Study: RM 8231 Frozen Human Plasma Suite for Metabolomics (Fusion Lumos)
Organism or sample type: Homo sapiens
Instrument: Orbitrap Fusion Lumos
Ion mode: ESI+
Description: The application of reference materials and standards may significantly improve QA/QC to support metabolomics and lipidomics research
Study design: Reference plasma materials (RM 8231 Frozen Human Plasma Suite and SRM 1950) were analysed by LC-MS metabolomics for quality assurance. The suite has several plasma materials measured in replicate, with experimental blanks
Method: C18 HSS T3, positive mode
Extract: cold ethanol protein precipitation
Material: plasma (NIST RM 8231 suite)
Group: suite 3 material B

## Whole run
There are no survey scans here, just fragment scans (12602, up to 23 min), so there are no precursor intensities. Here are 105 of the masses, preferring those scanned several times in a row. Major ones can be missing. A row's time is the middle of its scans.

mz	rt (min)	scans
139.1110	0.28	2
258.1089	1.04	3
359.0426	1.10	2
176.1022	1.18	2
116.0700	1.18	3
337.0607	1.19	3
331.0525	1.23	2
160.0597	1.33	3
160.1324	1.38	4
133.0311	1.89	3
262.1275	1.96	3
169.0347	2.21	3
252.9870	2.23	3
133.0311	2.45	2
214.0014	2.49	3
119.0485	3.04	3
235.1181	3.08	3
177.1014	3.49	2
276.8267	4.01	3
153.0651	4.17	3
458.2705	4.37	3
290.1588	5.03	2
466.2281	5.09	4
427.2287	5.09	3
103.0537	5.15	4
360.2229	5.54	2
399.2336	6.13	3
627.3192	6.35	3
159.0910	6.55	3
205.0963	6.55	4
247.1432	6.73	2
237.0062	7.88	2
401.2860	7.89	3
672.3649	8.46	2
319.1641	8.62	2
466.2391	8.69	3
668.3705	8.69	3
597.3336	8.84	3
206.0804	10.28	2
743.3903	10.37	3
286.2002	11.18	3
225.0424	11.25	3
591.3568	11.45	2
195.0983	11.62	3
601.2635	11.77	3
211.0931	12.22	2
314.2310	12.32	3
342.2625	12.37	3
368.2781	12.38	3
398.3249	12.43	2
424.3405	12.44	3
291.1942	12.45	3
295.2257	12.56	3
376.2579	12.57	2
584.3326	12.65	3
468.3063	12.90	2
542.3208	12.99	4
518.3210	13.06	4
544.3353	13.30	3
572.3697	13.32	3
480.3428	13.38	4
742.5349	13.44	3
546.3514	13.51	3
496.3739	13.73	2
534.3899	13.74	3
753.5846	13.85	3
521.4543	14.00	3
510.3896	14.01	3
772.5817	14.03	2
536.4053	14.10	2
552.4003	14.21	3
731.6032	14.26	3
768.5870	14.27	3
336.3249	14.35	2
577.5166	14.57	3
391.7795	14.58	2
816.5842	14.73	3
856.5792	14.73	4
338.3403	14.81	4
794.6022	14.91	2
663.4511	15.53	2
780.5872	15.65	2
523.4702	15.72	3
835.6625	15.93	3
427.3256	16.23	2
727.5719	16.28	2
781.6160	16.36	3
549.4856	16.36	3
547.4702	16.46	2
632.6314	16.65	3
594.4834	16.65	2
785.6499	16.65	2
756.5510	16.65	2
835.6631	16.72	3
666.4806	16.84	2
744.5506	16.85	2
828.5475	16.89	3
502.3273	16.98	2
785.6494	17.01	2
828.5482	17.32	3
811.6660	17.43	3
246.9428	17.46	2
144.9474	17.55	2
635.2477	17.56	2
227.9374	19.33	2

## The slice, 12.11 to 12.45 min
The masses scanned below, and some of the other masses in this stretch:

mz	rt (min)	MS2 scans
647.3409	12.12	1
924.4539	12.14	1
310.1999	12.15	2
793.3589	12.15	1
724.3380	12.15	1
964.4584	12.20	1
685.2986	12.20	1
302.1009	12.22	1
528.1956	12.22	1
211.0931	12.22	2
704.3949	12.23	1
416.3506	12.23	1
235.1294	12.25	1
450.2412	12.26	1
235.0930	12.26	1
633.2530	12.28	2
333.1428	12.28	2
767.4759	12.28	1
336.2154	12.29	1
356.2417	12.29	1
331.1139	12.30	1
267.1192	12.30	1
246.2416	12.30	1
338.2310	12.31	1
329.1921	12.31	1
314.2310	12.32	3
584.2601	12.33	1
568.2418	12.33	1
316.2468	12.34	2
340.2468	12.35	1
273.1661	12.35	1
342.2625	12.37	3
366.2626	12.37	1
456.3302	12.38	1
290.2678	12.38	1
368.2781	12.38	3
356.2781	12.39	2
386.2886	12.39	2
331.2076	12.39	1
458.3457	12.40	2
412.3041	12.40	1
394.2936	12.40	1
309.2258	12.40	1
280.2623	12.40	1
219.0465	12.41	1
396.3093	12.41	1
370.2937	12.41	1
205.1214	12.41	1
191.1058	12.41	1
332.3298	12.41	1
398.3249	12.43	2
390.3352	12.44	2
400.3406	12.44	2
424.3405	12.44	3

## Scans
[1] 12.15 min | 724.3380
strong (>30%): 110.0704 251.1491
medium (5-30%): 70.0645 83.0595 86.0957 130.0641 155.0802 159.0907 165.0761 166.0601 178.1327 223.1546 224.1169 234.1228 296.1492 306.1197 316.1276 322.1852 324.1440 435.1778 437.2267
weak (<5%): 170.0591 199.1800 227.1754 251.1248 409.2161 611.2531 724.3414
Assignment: Ion C34H46N9O9+, likely [M+H]+ of C34H45N9O9; structure open. Estimated probability 0.94.
Assigned peaks:
- 724.3414 C34H46N9O9+ (precursor)
- 611.2531 C28H35N8O8+
- 437.2267 C23H29N6O3+
- 435.1778 C26H27O6+
- 324.1440 C17H18N5O2+
- 322.1852 C15H24N5O3+
- 296.1492 C16H18N5O+
- 251.1491 C12H19N4O2+
- 234.1228 C12H16N3O2+
- 224.1169 C14H14N3+
- 178.1327 C10H16N3+
- 170.0591 C11H8NO+
- 166.0601 C7H8N3O2+
- 165.0761 C7H9N4O+
- 159.0907 C10H11N2+
- 155.0802 C7H11N2O2+
- 130.0641 C9H8N+
- 110.0704 C5H8N3+
- 86.0957 C5H12N+
- 83.0595 C4H7N2+
- 70.0645 C4H8N+

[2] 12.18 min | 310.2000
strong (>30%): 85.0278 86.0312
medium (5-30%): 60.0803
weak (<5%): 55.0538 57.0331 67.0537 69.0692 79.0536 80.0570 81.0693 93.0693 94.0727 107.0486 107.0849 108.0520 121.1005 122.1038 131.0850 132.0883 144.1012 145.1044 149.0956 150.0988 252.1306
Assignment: Level 3: CAR 10:3 | C17H27NO4 | [M+H]+.
Assigned peaks:
- 121.1005 C9H13+
- 93.0693 C7H9+
- 85.0278 C4H5O2+
- 60.0803 C3H10N+

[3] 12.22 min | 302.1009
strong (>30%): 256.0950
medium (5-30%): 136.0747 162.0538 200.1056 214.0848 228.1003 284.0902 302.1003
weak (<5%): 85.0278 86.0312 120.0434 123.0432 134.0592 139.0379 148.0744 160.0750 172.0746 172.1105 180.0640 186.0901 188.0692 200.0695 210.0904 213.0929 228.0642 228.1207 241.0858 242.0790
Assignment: Ion C16H16NO5+, likely [M+H]+ of C16H15NO5; structure open. Estimated probability 0.70.
Assigned peaks:
- 302.1003 C16H16NO5+ (precursor)
- 284.0902 C16H14NO4+
- 256.0950 C15H14NO3+
- 228.1003 C14H14NO2+
- 214.0848 C13H12NO2+
- 200.1056 C13H14NO+
- 188.0692 C11H10NO2+
- 186.0901 C12H12NO+
- 180.0640 C9H10NO3+
- 162.0538 C9H8NO2+
- 136.0747 C8H10NO+

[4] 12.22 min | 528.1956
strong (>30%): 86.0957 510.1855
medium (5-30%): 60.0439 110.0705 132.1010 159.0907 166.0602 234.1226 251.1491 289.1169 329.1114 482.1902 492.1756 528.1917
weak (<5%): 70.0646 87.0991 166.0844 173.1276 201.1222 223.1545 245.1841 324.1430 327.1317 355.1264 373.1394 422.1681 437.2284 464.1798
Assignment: Formula only (level 4): C25H27F2N7O2S, [M+H]+.
Assigned peaks:
- 528.1917 C25H28F2N7O2S+ (precursor)
- 510.1855 C25H26F2N7OS+
- 492.1756 C25H24F2N7S+
- 482.1902 C24H26F2N7S+
- 324.1430 C17H18N5O2+
- 289.1169 C16H13N6+
- 251.1491 C12H19N4O2+
- 234.1226 C12H16N3O2+
- 173.1276 C8H17N2O2+
- 166.0602 C7H8N3O2+
- 132.1010 C6H14NO2+
- 110.0705 C5H8N3+
- 86.0957 C5H12N+
- 70.0646 C4H8N+
- 60.0439 C2H6NO+

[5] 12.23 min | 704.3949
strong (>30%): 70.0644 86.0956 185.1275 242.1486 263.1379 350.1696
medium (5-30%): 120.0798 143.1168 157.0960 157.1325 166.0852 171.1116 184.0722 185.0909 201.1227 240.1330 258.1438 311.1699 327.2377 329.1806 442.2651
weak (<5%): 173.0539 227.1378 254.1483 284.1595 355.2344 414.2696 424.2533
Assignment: Ion C34H54N7O9+, likely [M+H]+ of C34H53N7O9; structure open. Estimated probability 0.99. Class: Polypeptides.
Assigned peaks:
- 355.2344 C22H31N2O2+
- 311.1699 C14H23N4O4+
- 263.1379 C14H19N2O3+
- 254.1483 C12H20N3O3+
- 242.1486 C11H20N3O3+
- 240.1330 C11H18N3O3+
- 201.1227 C9H17N2O3+
- 185.1275 C9H17N2O2+
- 185.0909 C8H13N2O3+
- 171.1116 C8H15N2O2+
- 166.0852 C9H12NO2+
- 157.1325 C8H17N2O+
- 157.0960 C7H13N2O2+
- 143.1168 C7H15N2O+
- 120.0798 C8H10N+
- 86.0956 C5H12N+
- 70.0644 C4H8N+

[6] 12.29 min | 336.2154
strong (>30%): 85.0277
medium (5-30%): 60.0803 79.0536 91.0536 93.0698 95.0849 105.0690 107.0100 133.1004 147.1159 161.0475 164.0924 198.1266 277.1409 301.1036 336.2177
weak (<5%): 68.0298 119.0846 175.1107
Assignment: Composition C19H30NO4+; not identified further. Estimated probability 1.00. Class: Fatty Acyls.
Assigned peaks:
- 336.2177 C19H30NO4+ (precursor)
- 277.1409 C16H21O4+
- 175.1107 C12H15O+
- 147.1159 C11H15+
- 133.1004 C10H13+
- 119.0846 C9H11+
- 105.0690 C8H9+
- 95.0849 C7H11+
- 93.0698 C7H9+
- 91.0536 C7H7+
- 85.0277 C4H5O2+
- 79.0536 C6H7+
- 60.0803 C3H10N+

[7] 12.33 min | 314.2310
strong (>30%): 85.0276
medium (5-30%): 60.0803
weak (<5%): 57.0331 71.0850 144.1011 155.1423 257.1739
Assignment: Composition C17H32NO4+; not identified further. Estimated probability 1.00. Class: Fatty Acyls.
Assigned peaks:
- 85.0276 C4H5O2+
- 60.0803 C3H10N+

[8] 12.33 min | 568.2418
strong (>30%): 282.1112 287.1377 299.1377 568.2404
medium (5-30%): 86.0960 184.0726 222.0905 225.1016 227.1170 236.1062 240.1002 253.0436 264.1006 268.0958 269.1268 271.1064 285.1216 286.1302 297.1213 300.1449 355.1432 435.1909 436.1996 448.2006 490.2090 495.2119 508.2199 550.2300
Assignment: Ion C33H34N3O6+, likely [M+H]+ of C33H33N3O6; structure open. Estimated probability 0.90.
Assigned peaks:
- 568.2404 C33H34N3O6+ (precursor)
- 550.2300 C33H32N3O5+
- 508.2199 C31H30N3O4+
- 495.2119 C32H31O5+
- 490.2090 C31H28N3O3+
- 436.1996 C28H26N3O2+
- 300.1449 C17H20N2O3+•
- 299.1377 C17H19N2O3+
- 297.1213 C17H17N2O3+
- 287.1377 C16H19N2O3+
- 285.1216 C16H17N2O3+
- 282.1112 C17H16NO3+
- 271.1064 C15H15N2O3+
- 269.1268 C16H17N2O2+
- 264.1006 C17H14NO2+
- 253.0436 C10H9N2O6+
- 240.1002 C15H14NO2+
- 227.1170 C14H15N2O+
- 222.0905 C15H12NO+
- 86.0960 C5H12N+

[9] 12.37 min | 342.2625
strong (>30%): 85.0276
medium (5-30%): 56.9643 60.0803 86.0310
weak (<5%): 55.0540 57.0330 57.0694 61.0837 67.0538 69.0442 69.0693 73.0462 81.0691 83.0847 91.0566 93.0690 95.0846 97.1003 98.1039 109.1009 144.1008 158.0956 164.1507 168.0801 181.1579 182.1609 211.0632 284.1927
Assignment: Lipid: CAR 12:1 (C19H35NO4, [M+H]+). The chain is known only by its carbons and double bonds.
Assigned peaks:
- 85.0276 C4H5O2+
- 60.0803 C3H10N+

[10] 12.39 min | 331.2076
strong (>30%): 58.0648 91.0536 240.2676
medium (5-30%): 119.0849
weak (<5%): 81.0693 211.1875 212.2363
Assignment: Ion C15H32NaO6+, likely [M+Na]+ of C15H32O6; structure open. Another ion of the same compound would help confirm this. Estimated probability 0.91.
Assigned peaks:
- 119.0849 C9H11+
- 91.0536 C7H7+

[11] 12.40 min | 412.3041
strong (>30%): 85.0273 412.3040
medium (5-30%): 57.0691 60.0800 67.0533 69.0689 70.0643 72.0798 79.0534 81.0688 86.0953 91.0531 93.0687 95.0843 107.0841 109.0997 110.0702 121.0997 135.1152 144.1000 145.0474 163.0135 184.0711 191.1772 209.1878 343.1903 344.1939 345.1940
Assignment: acylcarnitine; CAR 16:2;O; C23H41NO5; [M+H]+.
Assigned peaks:
- 412.3040 C23H42NO5+ (precursor)
- 209.1878 C14H25O+
- 191.1772 C14H23+
- 144.1000 C7H14NO2+
- 135.1152 C10H15+
- 121.0997 C9H13+
- 109.0997 C8H13+
- 107.0841 C8H11+
- 95.0843 C7H11+
- 93.0687 C7H9+
- 91.0531 C7H7+
- 86.0953 C5H12N+
- 85.0273 C4H5O2+
- 81.0688 C6H9+
- 79.0534 C6H7+
- 72.0798 C4H10N+
- 70.0643 C4H8N+
- 69.0689 C5H9+
- 67.0533 C5H7+
- 60.0800 C3H10N+
- 57.0691 C4H9+

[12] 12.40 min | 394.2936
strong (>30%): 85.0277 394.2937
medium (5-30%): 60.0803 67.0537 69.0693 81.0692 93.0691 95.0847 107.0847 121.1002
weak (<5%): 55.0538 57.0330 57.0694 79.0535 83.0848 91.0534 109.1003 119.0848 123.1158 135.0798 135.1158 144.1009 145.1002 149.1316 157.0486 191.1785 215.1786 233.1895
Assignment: acylcarnitine; CAR 16:3; C23H39NO4; [M+H]+.
Assigned peaks:
- 394.2937 C23H40NO4+ (precursor)
- 191.1785 C14H23+
- 144.1009 C7H14NO2+
- 121.1002 C9H13+
- 109.1003 C8H13+
- 107.0847 C8H11+
- 95.0847 C7H11+
- 93.0691 C7H9+
- 85.0277 C4H5O2+
- 81.0692 C6H9+
- 79.0535 C6H7+
- 69.0693 C5H9+
- 67.0537 C5H7+
- 60.0803 C3H10N+
- 55.0538 C4H7+

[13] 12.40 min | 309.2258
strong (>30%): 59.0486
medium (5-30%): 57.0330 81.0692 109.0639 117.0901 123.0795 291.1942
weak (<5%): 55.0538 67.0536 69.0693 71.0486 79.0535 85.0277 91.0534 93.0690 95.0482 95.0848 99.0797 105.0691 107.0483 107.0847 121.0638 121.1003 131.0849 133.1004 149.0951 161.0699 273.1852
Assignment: Appears at about the same time as scan 10, and the two masses fit one molecule, C15H32O6, as [M+Na]+ there and [M+H]+ here. So this ion is probably C15H33O6+.
Assigned peaks:
- 123.0795 C8H11O+
- 117.0901 C6H13O2+
- 109.0639 C7H9O+
- 81.0692 C6H9+
- 59.0486 C3H7O+
- 57.0330 C3H5O+

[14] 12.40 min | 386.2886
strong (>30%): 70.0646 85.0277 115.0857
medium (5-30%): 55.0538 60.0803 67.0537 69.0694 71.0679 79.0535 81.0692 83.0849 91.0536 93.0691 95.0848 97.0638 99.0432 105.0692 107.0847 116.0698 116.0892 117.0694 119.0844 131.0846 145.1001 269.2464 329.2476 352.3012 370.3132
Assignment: acylcarnitine; CAR 14:1;O; C21H39NO5; [M+H]+. The places of the oxygens and of any double bond are not determined.
Assigned peaks:
- 269.2464 C17H33O2+
- 145.1001 C11H13+
- 131.0846 C10H11+
- 119.0844 C9H11+
- 117.0694 C9H9+
- 116.0698 C5H10NO2+
- 107.0847 C8H11+
- 105.0692 C8H9+
- 99.0432 C5H7O2+
- 97.0638 C6H9O+
- 95.0848 C7H11+
- 93.0691 C7H9+
- 91.0536 C7H7+
- 85.0277 C4H5O2+
- 83.0849 C6H11+
- 81.0692 C6H9+
- 79.0535 C6H7+
- 70.0646 C4H8N+
- 69.0694 C5H9+
- 67.0537 C5H7+
- 60.0803 C3H10N+
- 55.0538 C4H7+

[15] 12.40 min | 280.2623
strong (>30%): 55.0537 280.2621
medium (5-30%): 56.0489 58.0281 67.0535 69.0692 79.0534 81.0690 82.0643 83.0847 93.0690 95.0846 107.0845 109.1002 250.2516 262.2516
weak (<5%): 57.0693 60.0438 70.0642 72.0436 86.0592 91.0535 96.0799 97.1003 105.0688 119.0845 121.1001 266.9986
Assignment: A weak lead: SPB 18:2;O2, C18H35NO2, [M+H-H2O]+. Estimated probability 0.67.
Assigned peaks:
- 280.2621 C18H34NO+ (precursor)
- 262.2516 C18H32N+
- 250.2516 C17H32N+
- 121.1001 C9H13+
- 119.0845 C9H11+
- 109.1002 C8H13+
- 107.0845 C8H11+
- 105.0688 C8H9+
- 97.1003 C7H13+
- 96.0799 C6H10N+
- 95.0846 C7H11+
- 93.0690 C7H9+
- 91.0535 C7H7+
- 86.0592 C4H8NO+
- 83.0847 C6H11+
- 82.0643 C5H8N+
- 81.0690 C6H9+
- 79.0534 C6H7+
- 72.0436 C3H6NO+
- 70.0642 C4H8N+
- 69.0692 C5H9+
- 67.0535 C5H7+
- 60.0438 C2H6NO+
- 58.0281 C2H4NO+
- 57.0693 C4H9+
- 56.0489 C3H6N+
- 55.0537 C4H7+

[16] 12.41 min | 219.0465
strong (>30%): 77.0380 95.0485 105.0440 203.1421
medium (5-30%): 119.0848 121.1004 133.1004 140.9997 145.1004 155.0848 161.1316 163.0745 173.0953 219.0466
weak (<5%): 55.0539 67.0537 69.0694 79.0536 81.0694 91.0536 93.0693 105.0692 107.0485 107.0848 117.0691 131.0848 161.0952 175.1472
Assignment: [M+H]+ of C12H10O2S: Diphenylsulfone, O=S(=O)(c1ccccc1)c1ccccc1. Estimated probability 0.92.
Assigned peaks:
- 219.0466 C12H11O2S+ (precursor)
- 155.0848 C12H11+
- 140.9997 C6H5O2S+
- 119.0848 C9H11+
- 95.0485 C6H7O+
- 77.0380 C6H5+ phenyl
Ranked candidates for C12H10O2S [M+H]+:
- Diphenylsulfone, O=S(=O)(c1ccccc1)c1ccccc1 (0.92)
- not listed (0.08)

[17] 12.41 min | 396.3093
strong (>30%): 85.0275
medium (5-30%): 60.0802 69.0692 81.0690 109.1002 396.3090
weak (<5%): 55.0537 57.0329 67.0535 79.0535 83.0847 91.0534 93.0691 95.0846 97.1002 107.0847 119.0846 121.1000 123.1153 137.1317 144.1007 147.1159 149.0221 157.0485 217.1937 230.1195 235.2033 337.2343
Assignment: acylcarnitine; CAR 16:2; C23H41NO4; [M+H]+.
Assigned peaks:
- 396.3090 C23H42NO4+ (precursor)
- 109.1002 C8H13+
- 95.0846 C7H11+
- 85.0275 C4H5O2+
- 81.0690 C6H9+
- 69.0692 C5H9+
- 67.0535 C5H7+
- 60.0802 C3H10N+

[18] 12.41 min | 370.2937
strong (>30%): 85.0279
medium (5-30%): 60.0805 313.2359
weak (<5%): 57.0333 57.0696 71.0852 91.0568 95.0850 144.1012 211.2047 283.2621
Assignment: Composition C21H40NO4+; not identified further. Estimated probability 1.00. Class: Fatty Acyls.
Assigned peaks:
- 313.2359 C18H33O4+
- 85.0279 C4H5O2+
- 60.0805 C3H10N+

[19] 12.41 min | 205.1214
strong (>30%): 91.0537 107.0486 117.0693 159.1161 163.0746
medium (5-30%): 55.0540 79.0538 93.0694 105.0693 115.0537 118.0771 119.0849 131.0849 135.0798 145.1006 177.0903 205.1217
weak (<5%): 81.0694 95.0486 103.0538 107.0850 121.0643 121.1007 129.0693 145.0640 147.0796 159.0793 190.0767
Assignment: [M+H-H2O]+ of C13H18O3: 2-Hydroxyibuprofen, CC(C(=O)O)c1ccc(CC(C)(C)O)cc1. Estimated probability 0.93.
Assigned peaks:
- 205.1217 C13H17O2+ (precursor)
- 177.0903 C11H13O2+
- 163.0746 C10H11O2+
- 159.1161 C12H15+
- 145.1006 C11H13+
- 135.0798 C9H11O+
- 131.0849 C10H11+
- 121.0643 C8H9O+
- 119.0849 C9H11+
- 117.0693 C9H9+
- 115.0537 C9H7+
- 107.0486 C7H7O+
- 105.0693 C8H9+
- 93.0694 C7H9+
- 91.0537 C7H7+ benzyl/tropylium
- 79.0538 C6H7+
- 55.0540 C4H7+
Ranked candidates for C13H18O3 [M+H-H2O]+:
- 2-Hydroxyibuprofen, CC(C(=O)O)c1ccc(CC(C)(C)O)cc1 (0.93)
- not listed (0.07)

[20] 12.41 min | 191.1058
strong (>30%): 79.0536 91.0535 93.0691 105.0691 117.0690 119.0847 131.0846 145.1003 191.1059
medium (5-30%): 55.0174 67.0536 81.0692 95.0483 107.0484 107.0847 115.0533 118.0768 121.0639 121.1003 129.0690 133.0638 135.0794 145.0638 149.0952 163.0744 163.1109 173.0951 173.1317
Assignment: [M+H]+ of C12H14O2; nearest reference CCC=Cc1oc(O)c2c1CCC=C2, or a close isomer.
Assigned peaks:
- 191.1059 C12H15O2+ (precursor)
- 173.0951 C12H13O+
- 163.1109 C11H15O+
- 145.1003 C11H13+
- 145.0638 C10H9O+
- 131.0846 C10H11+
- 129.0690 C10H9+
- 121.1003 C9H13+
- 121.0639 C8H9O+
- 119.0847 C9H11+
- 117.0690 C9H9+
- 115.0533 C9H7+
- 107.0847 C8H11+
- 107.0484 C7H7O+
- 105.0691 C8H9+
- 95.0483 C6H7O+
- 93.0691 C7H9+
- 91.0535 C7H7+
- 81.0692 C6H9+
- 79.0536 C6H7+
- 67.0536 C5H7+

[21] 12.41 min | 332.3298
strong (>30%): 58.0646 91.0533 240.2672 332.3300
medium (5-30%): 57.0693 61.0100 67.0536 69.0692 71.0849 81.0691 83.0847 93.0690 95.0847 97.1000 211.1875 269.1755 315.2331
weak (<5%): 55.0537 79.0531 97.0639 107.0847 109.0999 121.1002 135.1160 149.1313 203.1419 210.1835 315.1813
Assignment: Benzyl-dimethyl-tetradecylammonium, CCCCCCCCCCCCCC[N+](C)(C)Cc1ccccc1 or a close isomer (C23H42N, [M]+). Estimated probability 0.92. Class: Benzene and substituted derivatives.
Assigned peaks:
- 332.3300 C23H42N+ (precursor)
- 240.2672 C16H34N+
- 121.1002 C9H13+
- 97.1000 C7H13+
- 95.0847 C7H11+
- 93.0690 C7H9+
- 91.0533 C7H7+
- 83.0847 C6H11+
- 81.0691 C6H9+
- 71.0849 C5H11+
- 69.0692 C5H9+
- 67.0536 C5H7+
- 58.0646 C3H8N+
- 57.0693 C4H9+

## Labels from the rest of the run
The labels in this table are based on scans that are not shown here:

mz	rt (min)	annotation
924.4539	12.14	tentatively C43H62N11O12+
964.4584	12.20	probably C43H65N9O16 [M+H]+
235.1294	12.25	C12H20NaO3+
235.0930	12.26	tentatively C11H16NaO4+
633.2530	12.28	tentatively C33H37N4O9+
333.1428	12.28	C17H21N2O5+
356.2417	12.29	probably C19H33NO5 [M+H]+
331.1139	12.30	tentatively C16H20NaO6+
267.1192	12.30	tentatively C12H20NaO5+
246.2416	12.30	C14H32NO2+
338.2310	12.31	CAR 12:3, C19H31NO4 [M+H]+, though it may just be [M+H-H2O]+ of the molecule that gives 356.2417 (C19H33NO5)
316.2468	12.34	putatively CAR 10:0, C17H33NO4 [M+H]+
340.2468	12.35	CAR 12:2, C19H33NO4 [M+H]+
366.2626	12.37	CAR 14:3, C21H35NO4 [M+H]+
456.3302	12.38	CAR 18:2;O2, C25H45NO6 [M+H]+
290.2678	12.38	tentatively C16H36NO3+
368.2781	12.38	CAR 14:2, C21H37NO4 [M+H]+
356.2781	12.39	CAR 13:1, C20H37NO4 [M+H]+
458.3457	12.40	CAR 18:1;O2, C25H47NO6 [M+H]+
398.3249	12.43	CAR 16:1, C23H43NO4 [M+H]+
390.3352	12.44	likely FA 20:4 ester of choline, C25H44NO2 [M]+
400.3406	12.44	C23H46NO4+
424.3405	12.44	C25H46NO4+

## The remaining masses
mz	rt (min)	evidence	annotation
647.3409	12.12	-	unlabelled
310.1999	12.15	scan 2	CAR 10:3, C17H27NO4 [M+H]+
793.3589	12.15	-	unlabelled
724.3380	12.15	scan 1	probably C34H45N9O9 [M+H]+
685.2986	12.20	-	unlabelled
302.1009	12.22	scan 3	probably C16H15NO5 [M+H]+
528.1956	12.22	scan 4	probably C25H27F2N7O2S [M+H]+
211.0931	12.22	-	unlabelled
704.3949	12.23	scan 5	probably C34H53N7O9 [M+H]+
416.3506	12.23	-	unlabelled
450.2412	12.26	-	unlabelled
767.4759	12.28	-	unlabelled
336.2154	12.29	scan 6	C19H30NO4+
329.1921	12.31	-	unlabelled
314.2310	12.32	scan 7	C17H32NO4+
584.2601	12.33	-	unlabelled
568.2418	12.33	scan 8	probably C33H33N3O6 [M+H]+
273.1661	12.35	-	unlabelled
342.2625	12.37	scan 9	CAR 12:1, C19H35NO4 [M+H]+
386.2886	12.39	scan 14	CAR 14:1;O, C21H39NO5 [M+H]+
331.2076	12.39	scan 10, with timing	probably [M+Na]+ of the molecule that gives 309.2258 (C15H32O6)
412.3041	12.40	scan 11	CAR 16:2;O, C23H41NO5 [M+H]+
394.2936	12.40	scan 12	CAR 16:3, C23H39NO4 [M+H]+
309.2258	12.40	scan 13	probably C15H32O6 [M+H]+
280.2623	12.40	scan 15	tentatively SPB 18:2;O2, C18H35NO2 [M+H-H2O]+
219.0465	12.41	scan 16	Diphenylsulfone, C12H10O2S [M+H]+, usually a lab contaminant
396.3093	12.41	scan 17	CAR 16:2, C23H41NO4 [M+H]+
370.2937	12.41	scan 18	C21H40NO4+
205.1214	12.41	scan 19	2-Hydroxyibuprofen, C13H18O3 [M+H-H2O]+
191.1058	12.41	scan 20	tentatively CCC=Cc1oc(O)c2c1CCC=C2 or an isomer, C12H14O2 [M+H]+
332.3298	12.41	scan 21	Benzyl-dimethyl-tetradecylammonium or an isomer, C23H42N [M]+, usually a lab contaminant

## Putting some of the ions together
- At 12.40 min, 2 masses probably come from one molecule, C15H32O6: 309.2258 [M+H]+ and 331.2076 [M+Na]+.